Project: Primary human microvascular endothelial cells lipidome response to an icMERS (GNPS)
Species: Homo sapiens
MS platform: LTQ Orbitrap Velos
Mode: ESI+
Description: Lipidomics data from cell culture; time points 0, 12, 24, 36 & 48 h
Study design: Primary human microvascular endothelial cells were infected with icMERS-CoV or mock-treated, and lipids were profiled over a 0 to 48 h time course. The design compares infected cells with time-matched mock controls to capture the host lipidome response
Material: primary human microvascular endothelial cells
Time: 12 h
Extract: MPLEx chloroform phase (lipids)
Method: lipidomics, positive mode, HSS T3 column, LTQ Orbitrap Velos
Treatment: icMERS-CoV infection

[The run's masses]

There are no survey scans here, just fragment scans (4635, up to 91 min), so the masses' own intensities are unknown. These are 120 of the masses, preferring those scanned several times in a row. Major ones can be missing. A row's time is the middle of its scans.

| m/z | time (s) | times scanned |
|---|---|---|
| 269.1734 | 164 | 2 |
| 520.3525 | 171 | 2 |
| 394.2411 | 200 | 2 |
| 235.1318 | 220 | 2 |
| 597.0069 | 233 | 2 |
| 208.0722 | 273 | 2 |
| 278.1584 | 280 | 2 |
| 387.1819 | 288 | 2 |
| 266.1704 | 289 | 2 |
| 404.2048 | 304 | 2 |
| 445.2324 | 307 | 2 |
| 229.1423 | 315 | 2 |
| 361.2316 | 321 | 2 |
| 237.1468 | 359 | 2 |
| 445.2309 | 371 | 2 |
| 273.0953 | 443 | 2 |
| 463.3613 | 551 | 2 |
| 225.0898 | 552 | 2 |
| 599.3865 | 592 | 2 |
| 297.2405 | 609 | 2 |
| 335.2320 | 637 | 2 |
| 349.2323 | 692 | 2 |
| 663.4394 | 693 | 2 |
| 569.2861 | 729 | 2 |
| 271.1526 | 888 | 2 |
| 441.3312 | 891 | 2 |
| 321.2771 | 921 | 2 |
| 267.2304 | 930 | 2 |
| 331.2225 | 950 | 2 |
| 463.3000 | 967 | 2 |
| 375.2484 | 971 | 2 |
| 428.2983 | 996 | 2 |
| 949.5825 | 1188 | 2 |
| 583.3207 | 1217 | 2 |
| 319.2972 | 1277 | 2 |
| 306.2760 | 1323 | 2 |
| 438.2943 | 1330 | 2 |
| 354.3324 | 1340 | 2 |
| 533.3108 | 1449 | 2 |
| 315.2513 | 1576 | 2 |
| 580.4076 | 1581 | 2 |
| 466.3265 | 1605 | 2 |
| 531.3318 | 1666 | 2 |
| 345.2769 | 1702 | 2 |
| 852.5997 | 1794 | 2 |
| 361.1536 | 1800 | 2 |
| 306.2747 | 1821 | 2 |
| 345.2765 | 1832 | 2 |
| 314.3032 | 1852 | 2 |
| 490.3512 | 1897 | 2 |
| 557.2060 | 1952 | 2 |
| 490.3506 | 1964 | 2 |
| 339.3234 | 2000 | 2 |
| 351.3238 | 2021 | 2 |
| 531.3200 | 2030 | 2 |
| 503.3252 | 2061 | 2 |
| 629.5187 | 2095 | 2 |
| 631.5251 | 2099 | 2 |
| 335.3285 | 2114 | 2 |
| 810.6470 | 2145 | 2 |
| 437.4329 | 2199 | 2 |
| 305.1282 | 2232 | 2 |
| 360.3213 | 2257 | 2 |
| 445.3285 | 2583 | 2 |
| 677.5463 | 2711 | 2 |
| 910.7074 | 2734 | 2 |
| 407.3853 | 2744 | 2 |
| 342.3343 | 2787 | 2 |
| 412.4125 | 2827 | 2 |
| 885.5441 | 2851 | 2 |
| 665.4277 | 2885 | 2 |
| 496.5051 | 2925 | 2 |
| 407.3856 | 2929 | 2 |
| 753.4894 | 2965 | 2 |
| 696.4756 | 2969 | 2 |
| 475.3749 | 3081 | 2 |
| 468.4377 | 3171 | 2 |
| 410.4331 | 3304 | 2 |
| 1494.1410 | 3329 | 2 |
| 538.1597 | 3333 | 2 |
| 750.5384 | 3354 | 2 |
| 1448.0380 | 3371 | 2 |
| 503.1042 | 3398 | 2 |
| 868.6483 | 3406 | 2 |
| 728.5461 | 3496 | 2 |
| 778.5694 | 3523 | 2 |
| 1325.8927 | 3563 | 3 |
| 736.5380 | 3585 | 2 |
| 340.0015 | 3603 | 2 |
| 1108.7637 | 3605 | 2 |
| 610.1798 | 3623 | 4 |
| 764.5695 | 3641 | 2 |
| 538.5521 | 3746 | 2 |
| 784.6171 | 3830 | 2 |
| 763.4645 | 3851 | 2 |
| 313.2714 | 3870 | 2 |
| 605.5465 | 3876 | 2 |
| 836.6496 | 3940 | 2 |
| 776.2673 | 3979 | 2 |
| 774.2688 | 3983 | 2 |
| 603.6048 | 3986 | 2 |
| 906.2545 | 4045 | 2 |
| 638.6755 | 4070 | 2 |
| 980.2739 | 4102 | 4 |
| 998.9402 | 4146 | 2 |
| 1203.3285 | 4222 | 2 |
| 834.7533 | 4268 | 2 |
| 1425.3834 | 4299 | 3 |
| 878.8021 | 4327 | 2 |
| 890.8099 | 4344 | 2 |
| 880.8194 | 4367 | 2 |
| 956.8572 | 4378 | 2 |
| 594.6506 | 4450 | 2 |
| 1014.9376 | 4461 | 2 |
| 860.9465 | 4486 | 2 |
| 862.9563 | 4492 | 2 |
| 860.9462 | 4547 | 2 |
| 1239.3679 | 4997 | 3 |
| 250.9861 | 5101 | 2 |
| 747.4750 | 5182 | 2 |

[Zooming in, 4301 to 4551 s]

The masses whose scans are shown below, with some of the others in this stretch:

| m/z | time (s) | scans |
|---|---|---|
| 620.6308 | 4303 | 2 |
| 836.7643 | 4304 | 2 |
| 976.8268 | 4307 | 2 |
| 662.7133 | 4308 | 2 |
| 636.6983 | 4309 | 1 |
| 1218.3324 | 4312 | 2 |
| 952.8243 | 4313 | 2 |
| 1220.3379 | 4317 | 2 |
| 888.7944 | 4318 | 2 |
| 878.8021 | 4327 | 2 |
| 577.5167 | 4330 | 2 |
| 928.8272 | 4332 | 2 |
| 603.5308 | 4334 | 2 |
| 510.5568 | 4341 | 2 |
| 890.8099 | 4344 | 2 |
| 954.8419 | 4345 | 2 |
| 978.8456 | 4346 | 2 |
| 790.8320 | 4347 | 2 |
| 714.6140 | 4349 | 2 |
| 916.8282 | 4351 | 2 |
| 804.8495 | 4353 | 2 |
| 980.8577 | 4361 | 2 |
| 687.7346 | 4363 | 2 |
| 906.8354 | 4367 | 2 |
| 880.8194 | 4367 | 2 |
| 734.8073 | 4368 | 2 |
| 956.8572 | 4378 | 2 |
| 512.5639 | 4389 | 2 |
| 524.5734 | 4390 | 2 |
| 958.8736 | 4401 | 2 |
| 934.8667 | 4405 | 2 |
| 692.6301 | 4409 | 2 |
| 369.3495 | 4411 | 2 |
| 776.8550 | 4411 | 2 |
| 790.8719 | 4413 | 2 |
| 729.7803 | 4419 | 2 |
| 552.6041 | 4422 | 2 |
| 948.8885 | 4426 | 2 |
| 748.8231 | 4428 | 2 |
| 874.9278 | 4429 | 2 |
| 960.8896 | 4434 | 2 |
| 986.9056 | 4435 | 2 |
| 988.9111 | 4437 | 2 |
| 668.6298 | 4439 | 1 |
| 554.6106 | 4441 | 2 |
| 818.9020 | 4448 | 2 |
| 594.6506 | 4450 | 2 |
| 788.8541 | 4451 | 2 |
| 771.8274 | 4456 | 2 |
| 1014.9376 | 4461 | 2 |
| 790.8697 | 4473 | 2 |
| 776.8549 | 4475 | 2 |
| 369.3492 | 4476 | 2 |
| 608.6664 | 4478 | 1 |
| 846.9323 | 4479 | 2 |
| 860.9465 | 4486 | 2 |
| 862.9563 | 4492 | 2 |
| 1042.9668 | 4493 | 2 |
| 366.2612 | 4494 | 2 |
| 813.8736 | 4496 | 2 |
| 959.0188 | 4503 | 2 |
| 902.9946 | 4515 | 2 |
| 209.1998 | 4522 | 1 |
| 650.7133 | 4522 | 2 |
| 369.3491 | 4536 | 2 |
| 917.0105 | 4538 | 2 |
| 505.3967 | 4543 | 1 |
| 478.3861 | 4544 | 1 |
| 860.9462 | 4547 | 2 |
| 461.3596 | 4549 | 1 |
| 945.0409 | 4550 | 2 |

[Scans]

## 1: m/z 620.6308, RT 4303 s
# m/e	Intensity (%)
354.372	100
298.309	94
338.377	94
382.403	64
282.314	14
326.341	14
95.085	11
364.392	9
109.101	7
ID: The ion is C41H82NO2+.
Assigned peaks: 95.085: C7H11+; 109.101: C8H13+; 282.314: C19H40N+; 298.309: C19H40NO+; 326.341: C21H44NO+; 338.377: C23H48N+; 354.372: C23H48NO+; 364.392: C25H50N+; 382.403: C25H52NO+

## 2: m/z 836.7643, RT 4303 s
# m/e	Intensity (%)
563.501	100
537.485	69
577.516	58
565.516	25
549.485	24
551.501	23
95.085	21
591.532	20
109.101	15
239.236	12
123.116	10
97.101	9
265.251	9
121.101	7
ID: triacylglycerol; TG 49:1; C52H98O6; [M+NH4]+. Sum composition; the individual chains are not resolved.
Assigned peaks: 95.085: C7H11+; 97.101: C7H13+; 109.101: C8H13+; 121.101: C9H13+; 123.116: C9H15+; 239.236: C16H31O+; 265.251: C18H33O+; 537.485: C34H65O4+; 549.485: C35H65O4+; 551.501: C35H67O4+; 563.501: C36H67O4+; 565.516: C36H69O4+; 577.516: C37H69O4+; 591.532: C38H71O4+

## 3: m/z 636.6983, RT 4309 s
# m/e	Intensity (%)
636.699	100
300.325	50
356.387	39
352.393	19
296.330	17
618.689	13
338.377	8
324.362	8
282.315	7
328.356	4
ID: Best ion formula, uncertain: C43H90NO+.
Assigned peaks: 282.315: C19H40N+; 296.330: C20H42N+; 300.325: C19H42NO+; 324.362: C22H46N+; 328.356: C21H46NO+; 338.377: C23H48N+; 352.393: C24H50N+; 356.387: C23H50NO+; 618.689: C43H88N+ loss of H2O; 636.699: C43H90NO+ precursor

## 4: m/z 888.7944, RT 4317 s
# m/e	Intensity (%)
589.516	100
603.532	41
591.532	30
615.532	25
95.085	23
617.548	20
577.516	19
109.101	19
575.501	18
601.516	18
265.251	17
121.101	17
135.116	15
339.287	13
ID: Lipid: TG 53:3 (C56H102O6, [M+NH4]+).
Assigned peaks: 95.085: C7H11+; 109.101: C8H13+; 121.101: C9H13+; 135.116: C10H15+; 265.251: C18H33O+; 339.287: C21H39O3+; 575.501: C37H67O4+; 577.516: C37H69O4+; 589.516: C38H69O4+; 591.532: C38H71O4+; 601.516: C39H69O4+; 603.532: C39H71O4+; 615.532: C40H71O4+; 617.548: C40H73O4+

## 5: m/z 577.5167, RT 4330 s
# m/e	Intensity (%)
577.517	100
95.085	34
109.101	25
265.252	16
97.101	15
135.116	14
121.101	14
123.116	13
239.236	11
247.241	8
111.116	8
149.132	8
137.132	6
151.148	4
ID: The ion is C37H69O4+. Class: Glycerolipids.
Assigned peaks: 95.085: C7H11+; 97.101: C7H13+; 109.101: C8H13+; 111.116: C8H15+; 121.101: C9H13+; 123.116: C9H15+; 135.116: C10H15+; 137.132: C10H17+; 149.132: C11H17+; 151.148: C11H19+; 239.236: C16H31O+; 247.241: C18H31+; 265.252: C18H33O+; 577.517: C37H69O4+ precursor

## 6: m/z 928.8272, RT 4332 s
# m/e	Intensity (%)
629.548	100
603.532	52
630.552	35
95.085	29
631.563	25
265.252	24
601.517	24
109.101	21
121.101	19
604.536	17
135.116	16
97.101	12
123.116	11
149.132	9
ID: triacylglycerol; TG 56:4; C59H106O6; [M+NH4]+. Sum composition; the individual chains are not resolved.
Assigned peaks: 95.085: C7H11+; 97.101: C7H13+; 109.101: C8H13+; 121.101: C9H13+; 123.116: C9H15+; 135.116: C10H15+; 149.132: C11H17+; 265.252: C18H33O+; 601.517: C39H69O4+; 603.532: C39H71O4+; 629.548: C41H73O4+; 631.563: C41H75O4+

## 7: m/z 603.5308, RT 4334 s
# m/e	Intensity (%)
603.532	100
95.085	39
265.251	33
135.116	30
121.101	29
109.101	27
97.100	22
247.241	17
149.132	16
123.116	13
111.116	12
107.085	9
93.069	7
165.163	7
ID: The ion is C39H71O4+.
Assigned peaks: 93.069: C7H9+; 95.085: C7H11+; 97.100: C7H13+; 107.085: C8H11+; 109.101: C8H13+; 111.116: C8H15+; 121.101: C9H13+; 123.116: C9H15+; 135.116: C10H15+; 149.132: C11H17+; 165.163: C12H21+; 247.241: C18H31+; 265.251: C18H33O+; 603.532: C39H71O4+ precursor

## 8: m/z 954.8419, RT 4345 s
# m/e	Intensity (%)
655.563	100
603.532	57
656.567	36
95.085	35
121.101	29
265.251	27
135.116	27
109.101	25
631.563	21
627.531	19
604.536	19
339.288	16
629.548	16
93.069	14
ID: Lipid: TG 58:5 (C61H108O6, [M+NH4]+). Only the total of carbons and double bonds is known.
Assigned peaks: 93.069: C7H9+; 95.085: C7H11+; 109.101: C8H13+; 121.101: C9H13+; 135.116: C10H15+; 265.251: C18H33O+; 339.288: C21H39O3+; 603.532: C39H71O4+; 627.531: C41H71O4+; 629.548: C41H73O4+; 631.563: C41H75O4+; 655.563: C43H75O4+

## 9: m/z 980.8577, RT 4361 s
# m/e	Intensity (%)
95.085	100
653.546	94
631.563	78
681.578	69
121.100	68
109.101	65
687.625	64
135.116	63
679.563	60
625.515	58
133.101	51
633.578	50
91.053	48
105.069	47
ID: Level 3: TG 60:6 | C63H110O6 | [M+NH4]+.
Assigned peaks: 91.053: C7H7+; 95.085: C7H11+; 105.069: C8H9+; 109.101: C8H13+; 121.100: C9H13+; 133.101: C10H13+; 135.116: C10H15+; 625.515: C41H69O4+; 631.563: C41H75O4+; 633.578: C41H77O4+; 653.546: C43H73O4+; 679.563: C45H75O4+; 681.578: C45H77O4+; 687.625: C45H83O4+

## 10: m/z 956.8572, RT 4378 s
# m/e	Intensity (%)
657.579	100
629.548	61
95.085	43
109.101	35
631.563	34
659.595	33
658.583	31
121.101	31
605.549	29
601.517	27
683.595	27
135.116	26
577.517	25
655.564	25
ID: Level 3: TG 58:4 | C61H110O6 | [M+NH4]+.
Assigned peaks: 95.085: C7H11+; 109.101: C8H13+; 121.101: C9H13+; 135.116: C10H15+; 577.517: C37H69O4+; 601.517: C39H69O4+; 605.549: C39H73O4+; 629.548: C41H73O4+; 631.563: C41H75O4+; 655.564: C43H75O4+; 657.579: C43H77O4+; 659.595: C43H79O4+; 683.595: C45H79O4+

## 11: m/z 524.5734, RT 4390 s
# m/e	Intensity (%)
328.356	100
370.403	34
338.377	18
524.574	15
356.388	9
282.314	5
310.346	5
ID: The ion is C35H74NO+.
Assigned peaks: 282.314: C19H40N+; 310.346: C21H44N+; 328.356: C21H46NO+; 338.377: C23H48N+; 356.388: C23H50NO+; 370.403: C24H52NO+; 524.574: C35H74NO+ precursor

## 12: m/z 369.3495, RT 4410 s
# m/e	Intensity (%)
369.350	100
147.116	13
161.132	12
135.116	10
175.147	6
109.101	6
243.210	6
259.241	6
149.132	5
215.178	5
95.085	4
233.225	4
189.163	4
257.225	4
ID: The ion is C27H45+.
Assigned peaks: 95.085: C7H11+; 109.101: C8H13+; 135.116: C10H15+; 147.116: C11H15+; 149.132: C11H17+; 161.132: C12H17+; 175.147: C13H19+; 189.163: C14H21+; 215.178: C16H23+; 233.225: C17H29+; 243.210: C18H27+; 257.225: C19H29+; 259.241: C19H31+; 369.350: C27H45+ precursor

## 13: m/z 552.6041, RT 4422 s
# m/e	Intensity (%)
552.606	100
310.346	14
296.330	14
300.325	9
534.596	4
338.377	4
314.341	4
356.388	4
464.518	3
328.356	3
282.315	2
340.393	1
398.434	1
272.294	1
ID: Ion C37H78NO+, likely [M+H]+ of C37H77NO; structure open. Class: Organonitrogen compounds.
Assigned peaks: 272.294: C17H38NO+; 282.315: C19H40N+; 296.330: C20H42N+; 300.325: C19H42NO+; 310.346: C21H44N+; 314.341: C20H44NO+; 328.356: C21H46NO+; 338.377: C23H48N+; 340.393: C23H50N+; 356.388: C23H50NO+; 398.434: C26H56NO+; 464.518: C32H66N+ loss of C5H12O; 534.596: C37H76N+ loss of H2O; 552.606: C37H78NO+ precursor

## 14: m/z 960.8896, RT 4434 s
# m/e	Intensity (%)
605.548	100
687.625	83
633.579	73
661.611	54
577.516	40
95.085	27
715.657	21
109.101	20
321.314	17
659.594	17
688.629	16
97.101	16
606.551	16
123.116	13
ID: [M+NH4]+ of TG 58:2, C61H114O6 (rule-based lipid annotation).
Assigned peaks: 95.085: C7H11+; 97.101: C7H13+; 109.101: C8H13+; 123.116: C9H15+; 321.314: C22H41O+; 577.516: C37H69O4+; 605.548: C39H73O4+; 633.579: C41H77O4+; 659.594: C43H79O4+; 661.611: C43H81O4+; 687.625: C45H83O4+; 715.657: C47H87O4+

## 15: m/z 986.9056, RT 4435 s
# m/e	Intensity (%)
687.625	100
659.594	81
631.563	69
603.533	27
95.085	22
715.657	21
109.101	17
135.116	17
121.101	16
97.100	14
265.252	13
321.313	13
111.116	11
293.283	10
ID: triacylglycerol; TG 60:3; C63H116O6; [M+NH4]+. Sum composition; the individual chains are not resolved.
Assigned peaks: 95.085: C7H11+; 97.100: C7H13+; 109.101: C8H13+; 111.116: C8H15+; 121.101: C9H13+; 135.116: C10H15+; 265.252: C18H33O+; 293.283: C20H37O+; 321.313: C22H41O+; 603.533: C39H71O4+; 631.563: C41H75O4+; 659.594: C43H79O4+; 687.625: C45H83O4+; 715.657: C47H87O4+

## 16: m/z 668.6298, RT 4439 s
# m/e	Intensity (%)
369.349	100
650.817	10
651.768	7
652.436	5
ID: cholesteryl ester; CE 18:1; C45H78O2; [M+NH4]+. The chain is known only by its carbons and double bonds.
Assigned peaks: 369.349: C27H45+

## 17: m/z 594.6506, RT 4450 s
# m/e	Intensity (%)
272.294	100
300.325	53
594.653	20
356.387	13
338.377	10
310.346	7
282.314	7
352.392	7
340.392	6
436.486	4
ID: The ion is C40H84NO+.
Assigned peaks: 272.294: C17H38NO+; 282.314: C19H40N+; 300.325: C19H42NO+; 310.346: C21H44N+; 338.377: C23H48N+; 340.392: C23H50N+; 352.392: C24H50N+; 356.387: C23H50NO+; 436.486: C30H62N+; 594.653: C40H84NO+ precursor

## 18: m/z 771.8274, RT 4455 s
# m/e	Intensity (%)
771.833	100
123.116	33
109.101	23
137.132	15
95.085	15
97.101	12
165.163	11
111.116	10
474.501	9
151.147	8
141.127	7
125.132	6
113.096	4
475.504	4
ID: Small ions: 165.163 C12H21+, 151.147 C11H19+, 141.127 C9H17O+, 137.132 C10H17+, 125.132 C9H17+, 123.116 C9H15+, 113.096 C7H13O+, 111.116 C8H15+, 109.101 C8H13+, 97.101 C7H13+, 95.085 C7H11+.

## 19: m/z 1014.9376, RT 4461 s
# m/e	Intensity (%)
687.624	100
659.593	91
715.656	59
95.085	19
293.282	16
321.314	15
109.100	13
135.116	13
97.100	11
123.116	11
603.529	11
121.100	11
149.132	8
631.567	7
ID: Level 3: TG 62:3 | C65H120O6 | [M+NH4]+.
Assigned peaks: 95.085: C7H11+; 97.100: C7H13+; 109.100: C8H13+; 121.100: C9H13+; 123.116: C9H15+; 135.116: C10H15+; 149.132: C11H17+; 293.282: C20H37O+; 321.314: C22H41O+; 603.529: C39H71O4+; 659.593: C43H79O4+; 687.624: C45H83O4+; 715.656: C47H87O4+

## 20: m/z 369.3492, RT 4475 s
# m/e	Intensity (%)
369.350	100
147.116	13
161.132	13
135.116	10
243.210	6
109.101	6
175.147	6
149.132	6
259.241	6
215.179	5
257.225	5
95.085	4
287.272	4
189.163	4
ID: The ion is C27H45+. Class: Steroids and steroid derivatives.
Assigned peaks: 95.085: C7H11+; 109.101: C8H13+; 135.116: C10H15+; 147.116: C11H15+; 149.132: C11H17+; 161.132: C12H17+; 175.147: C13H19+; 189.163: C14H21+; 215.179: C16H23+; 243.210: C18H27+; 257.225: C19H29+; 259.241: C19H31+; 287.272: C21H35+ loss of C6H10; 369.350: C27H45+ precursor

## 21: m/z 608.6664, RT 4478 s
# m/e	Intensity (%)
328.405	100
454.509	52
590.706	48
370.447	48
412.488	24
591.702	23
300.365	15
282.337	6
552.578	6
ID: The ion is C41H86NO+. A better scan would help confirm this.

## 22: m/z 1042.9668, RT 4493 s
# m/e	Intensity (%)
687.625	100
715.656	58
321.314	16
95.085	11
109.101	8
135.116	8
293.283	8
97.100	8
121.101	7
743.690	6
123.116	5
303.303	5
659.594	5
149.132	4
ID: Ion C67H128NO6+, likely [M+NH4]+ of C67H124O6; structure open. Class: Glycerolipids.
Assigned peaks: 95.085: C7H11+; 97.100: C7H13+; 109.101: C8H13+; 121.101: C9H13+; 123.116: C9H15+; 135.116: C10H15+; 149.132: C11H17+; 293.283: C20H37O+; 303.303: C22H39+; 321.314: C22H41O+; 659.594: C43H79O4+; 687.625: C45H83O4+; 715.656: C47H87O4+; 743.690: C49H91O4+

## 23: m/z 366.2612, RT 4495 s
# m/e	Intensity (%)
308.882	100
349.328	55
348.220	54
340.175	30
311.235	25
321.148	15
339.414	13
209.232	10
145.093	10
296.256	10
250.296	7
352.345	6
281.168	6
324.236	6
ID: Best ion formula, uncertain: C21H36NO4+. A better scan would help confirm this. Much of the strong signal is not assigned to this ion.

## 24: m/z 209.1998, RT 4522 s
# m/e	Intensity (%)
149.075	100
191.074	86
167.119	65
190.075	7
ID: The ion is C13H25N2+. A better scan would help confirm this. Much of the strong signal is not assigned to this ion.

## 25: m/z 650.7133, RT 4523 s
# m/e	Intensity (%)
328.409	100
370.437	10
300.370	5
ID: The ion is C44H92NO+. A better scan would help confirm this. Much of the strong signal is not assigned to this ion.

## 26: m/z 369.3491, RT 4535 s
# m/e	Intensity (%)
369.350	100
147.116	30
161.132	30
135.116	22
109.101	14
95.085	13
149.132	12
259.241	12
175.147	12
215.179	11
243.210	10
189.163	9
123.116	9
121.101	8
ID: The ion is C27H45+. Class: Steroids and steroid derivatives.
Assigned peaks: 95.085: C7H11+; 109.101: C8H13+; 121.101: C9H13+; 123.116: C9H15+; 135.116: C10H15+; 147.116: C11H15+; 149.132: C11H17+; 161.132: C12H17+; 175.147: C13H19+; 189.163: C14H21+; 215.179: C16H23+; 243.210: C18H27+; 259.241: C19H31+; 369.350: C27H45+ precursor

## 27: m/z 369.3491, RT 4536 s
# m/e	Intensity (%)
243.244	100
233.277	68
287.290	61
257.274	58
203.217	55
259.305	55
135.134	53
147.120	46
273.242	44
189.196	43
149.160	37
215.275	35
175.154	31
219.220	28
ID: The ion is C27H45+. A better scan would help confirm this. Much of the strong signal is not assigned to this ion.

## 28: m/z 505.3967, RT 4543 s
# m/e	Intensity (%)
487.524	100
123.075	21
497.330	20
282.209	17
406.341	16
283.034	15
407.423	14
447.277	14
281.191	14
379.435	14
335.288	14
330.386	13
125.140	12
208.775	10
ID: Best ion formula, uncertain: C30H53N2O4+. A better scan would help confirm this.

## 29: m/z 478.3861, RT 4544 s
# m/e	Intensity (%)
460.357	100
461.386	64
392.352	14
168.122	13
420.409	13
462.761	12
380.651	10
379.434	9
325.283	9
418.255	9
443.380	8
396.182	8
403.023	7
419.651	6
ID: Best ion formula, uncertain: C29H52NO4+.

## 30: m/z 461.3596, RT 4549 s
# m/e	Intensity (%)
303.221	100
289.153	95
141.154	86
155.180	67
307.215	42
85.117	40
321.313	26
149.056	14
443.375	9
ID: The ion is C29H49O4+. A better scan would help confirm this. Much of the strong signal is not assigned to this ion.

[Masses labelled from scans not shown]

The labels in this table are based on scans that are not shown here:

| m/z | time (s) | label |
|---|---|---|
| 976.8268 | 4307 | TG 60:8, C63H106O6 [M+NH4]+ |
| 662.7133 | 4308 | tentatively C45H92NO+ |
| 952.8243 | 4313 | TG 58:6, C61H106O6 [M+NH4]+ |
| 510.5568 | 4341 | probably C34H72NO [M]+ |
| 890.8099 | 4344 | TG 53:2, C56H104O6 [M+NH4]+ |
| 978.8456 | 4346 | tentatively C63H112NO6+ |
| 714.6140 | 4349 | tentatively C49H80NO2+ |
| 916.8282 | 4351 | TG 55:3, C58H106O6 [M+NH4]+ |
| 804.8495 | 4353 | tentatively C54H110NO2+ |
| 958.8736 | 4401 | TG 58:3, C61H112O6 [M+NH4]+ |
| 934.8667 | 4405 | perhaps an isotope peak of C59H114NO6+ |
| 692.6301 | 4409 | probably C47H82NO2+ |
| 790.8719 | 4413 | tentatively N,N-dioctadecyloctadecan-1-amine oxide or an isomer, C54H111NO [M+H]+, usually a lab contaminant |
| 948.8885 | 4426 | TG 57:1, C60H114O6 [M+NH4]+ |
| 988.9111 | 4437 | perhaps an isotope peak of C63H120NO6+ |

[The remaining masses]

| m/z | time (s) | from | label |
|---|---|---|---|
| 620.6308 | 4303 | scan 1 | C41H82NO2+ |
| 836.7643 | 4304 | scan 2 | TG 49:1, C52H98O6 [M+NH4]+ |
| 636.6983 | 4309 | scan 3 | tentatively C43H90NO+ |
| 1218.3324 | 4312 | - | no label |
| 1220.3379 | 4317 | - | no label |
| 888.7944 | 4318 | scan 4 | TG 53:3, C56H102O6 [M+NH4]+ |
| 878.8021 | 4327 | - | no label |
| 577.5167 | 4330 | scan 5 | C37H69O4+ |
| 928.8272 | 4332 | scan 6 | TG 56:4, C59H106O6 [M+NH4]+ |
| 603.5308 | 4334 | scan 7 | C39H71O4+ |
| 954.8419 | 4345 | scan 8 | TG 58:5, C61H108O6 [M+NH4]+ |
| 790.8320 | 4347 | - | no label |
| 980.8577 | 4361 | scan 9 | TG 60:6, C63H110O6 [M+NH4]+ |
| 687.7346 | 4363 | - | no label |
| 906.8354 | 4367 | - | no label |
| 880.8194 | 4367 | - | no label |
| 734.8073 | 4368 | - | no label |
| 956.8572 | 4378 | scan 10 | TG 58:4, C61H110O6 [M+NH4]+ |
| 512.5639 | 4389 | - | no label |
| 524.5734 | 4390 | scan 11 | C35H74NO+ |
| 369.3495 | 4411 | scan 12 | C27H45+ |
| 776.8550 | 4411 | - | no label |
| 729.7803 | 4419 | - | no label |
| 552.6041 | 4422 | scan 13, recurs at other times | probably C37H77NO [M+H]+ (perhaps background, or a peak's tail) |
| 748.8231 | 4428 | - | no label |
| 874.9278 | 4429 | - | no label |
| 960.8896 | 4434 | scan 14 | TG 58:2, C61H114O6 [M+NH4]+ |
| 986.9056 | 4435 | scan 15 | TG 60:3, C63H116O6 [M+NH4]+ |
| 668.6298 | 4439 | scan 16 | CE 18:1, C45H78O2 [M+NH4]+ |
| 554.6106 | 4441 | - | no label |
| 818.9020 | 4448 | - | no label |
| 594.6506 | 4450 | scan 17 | C40H84NO+ |
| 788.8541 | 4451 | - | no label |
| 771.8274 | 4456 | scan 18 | no label |
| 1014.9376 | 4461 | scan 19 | TG 62:3, C65H120O6 [M+NH4]+ |
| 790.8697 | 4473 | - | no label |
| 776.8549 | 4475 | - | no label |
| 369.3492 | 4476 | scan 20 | C27H45+ |
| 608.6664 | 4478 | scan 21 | probably C41H86NO+ |
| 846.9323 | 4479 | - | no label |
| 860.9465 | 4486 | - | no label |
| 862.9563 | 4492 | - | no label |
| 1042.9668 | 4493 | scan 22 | probably C67H124O6 [M+NH4]+ |
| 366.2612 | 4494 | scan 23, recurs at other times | tentatively C21H36NO4+ (the spectrum may be mixed) (perhaps background, or a peak's tail) |
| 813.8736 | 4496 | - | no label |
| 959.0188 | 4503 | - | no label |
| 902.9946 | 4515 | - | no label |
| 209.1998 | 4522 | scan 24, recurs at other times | probably C13H25N2+ (the spectrum may be mixed) (perhaps background, or a peak's tail) |
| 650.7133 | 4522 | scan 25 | probably C44H92NO+ (the spectrum may be mixed) |
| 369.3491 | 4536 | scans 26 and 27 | C27H45+ |
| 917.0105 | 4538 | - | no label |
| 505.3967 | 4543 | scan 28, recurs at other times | tentatively C30H53N2O4+ (perhaps background, or a peak's tail) |
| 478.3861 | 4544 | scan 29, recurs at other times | tentatively C29H52NO4+ (perhaps background, or a peak's tail) |
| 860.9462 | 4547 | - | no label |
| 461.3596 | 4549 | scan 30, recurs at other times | probably C29H49O4+ (the spectrum may be mixed) (perhaps background, or a peak's tail) |
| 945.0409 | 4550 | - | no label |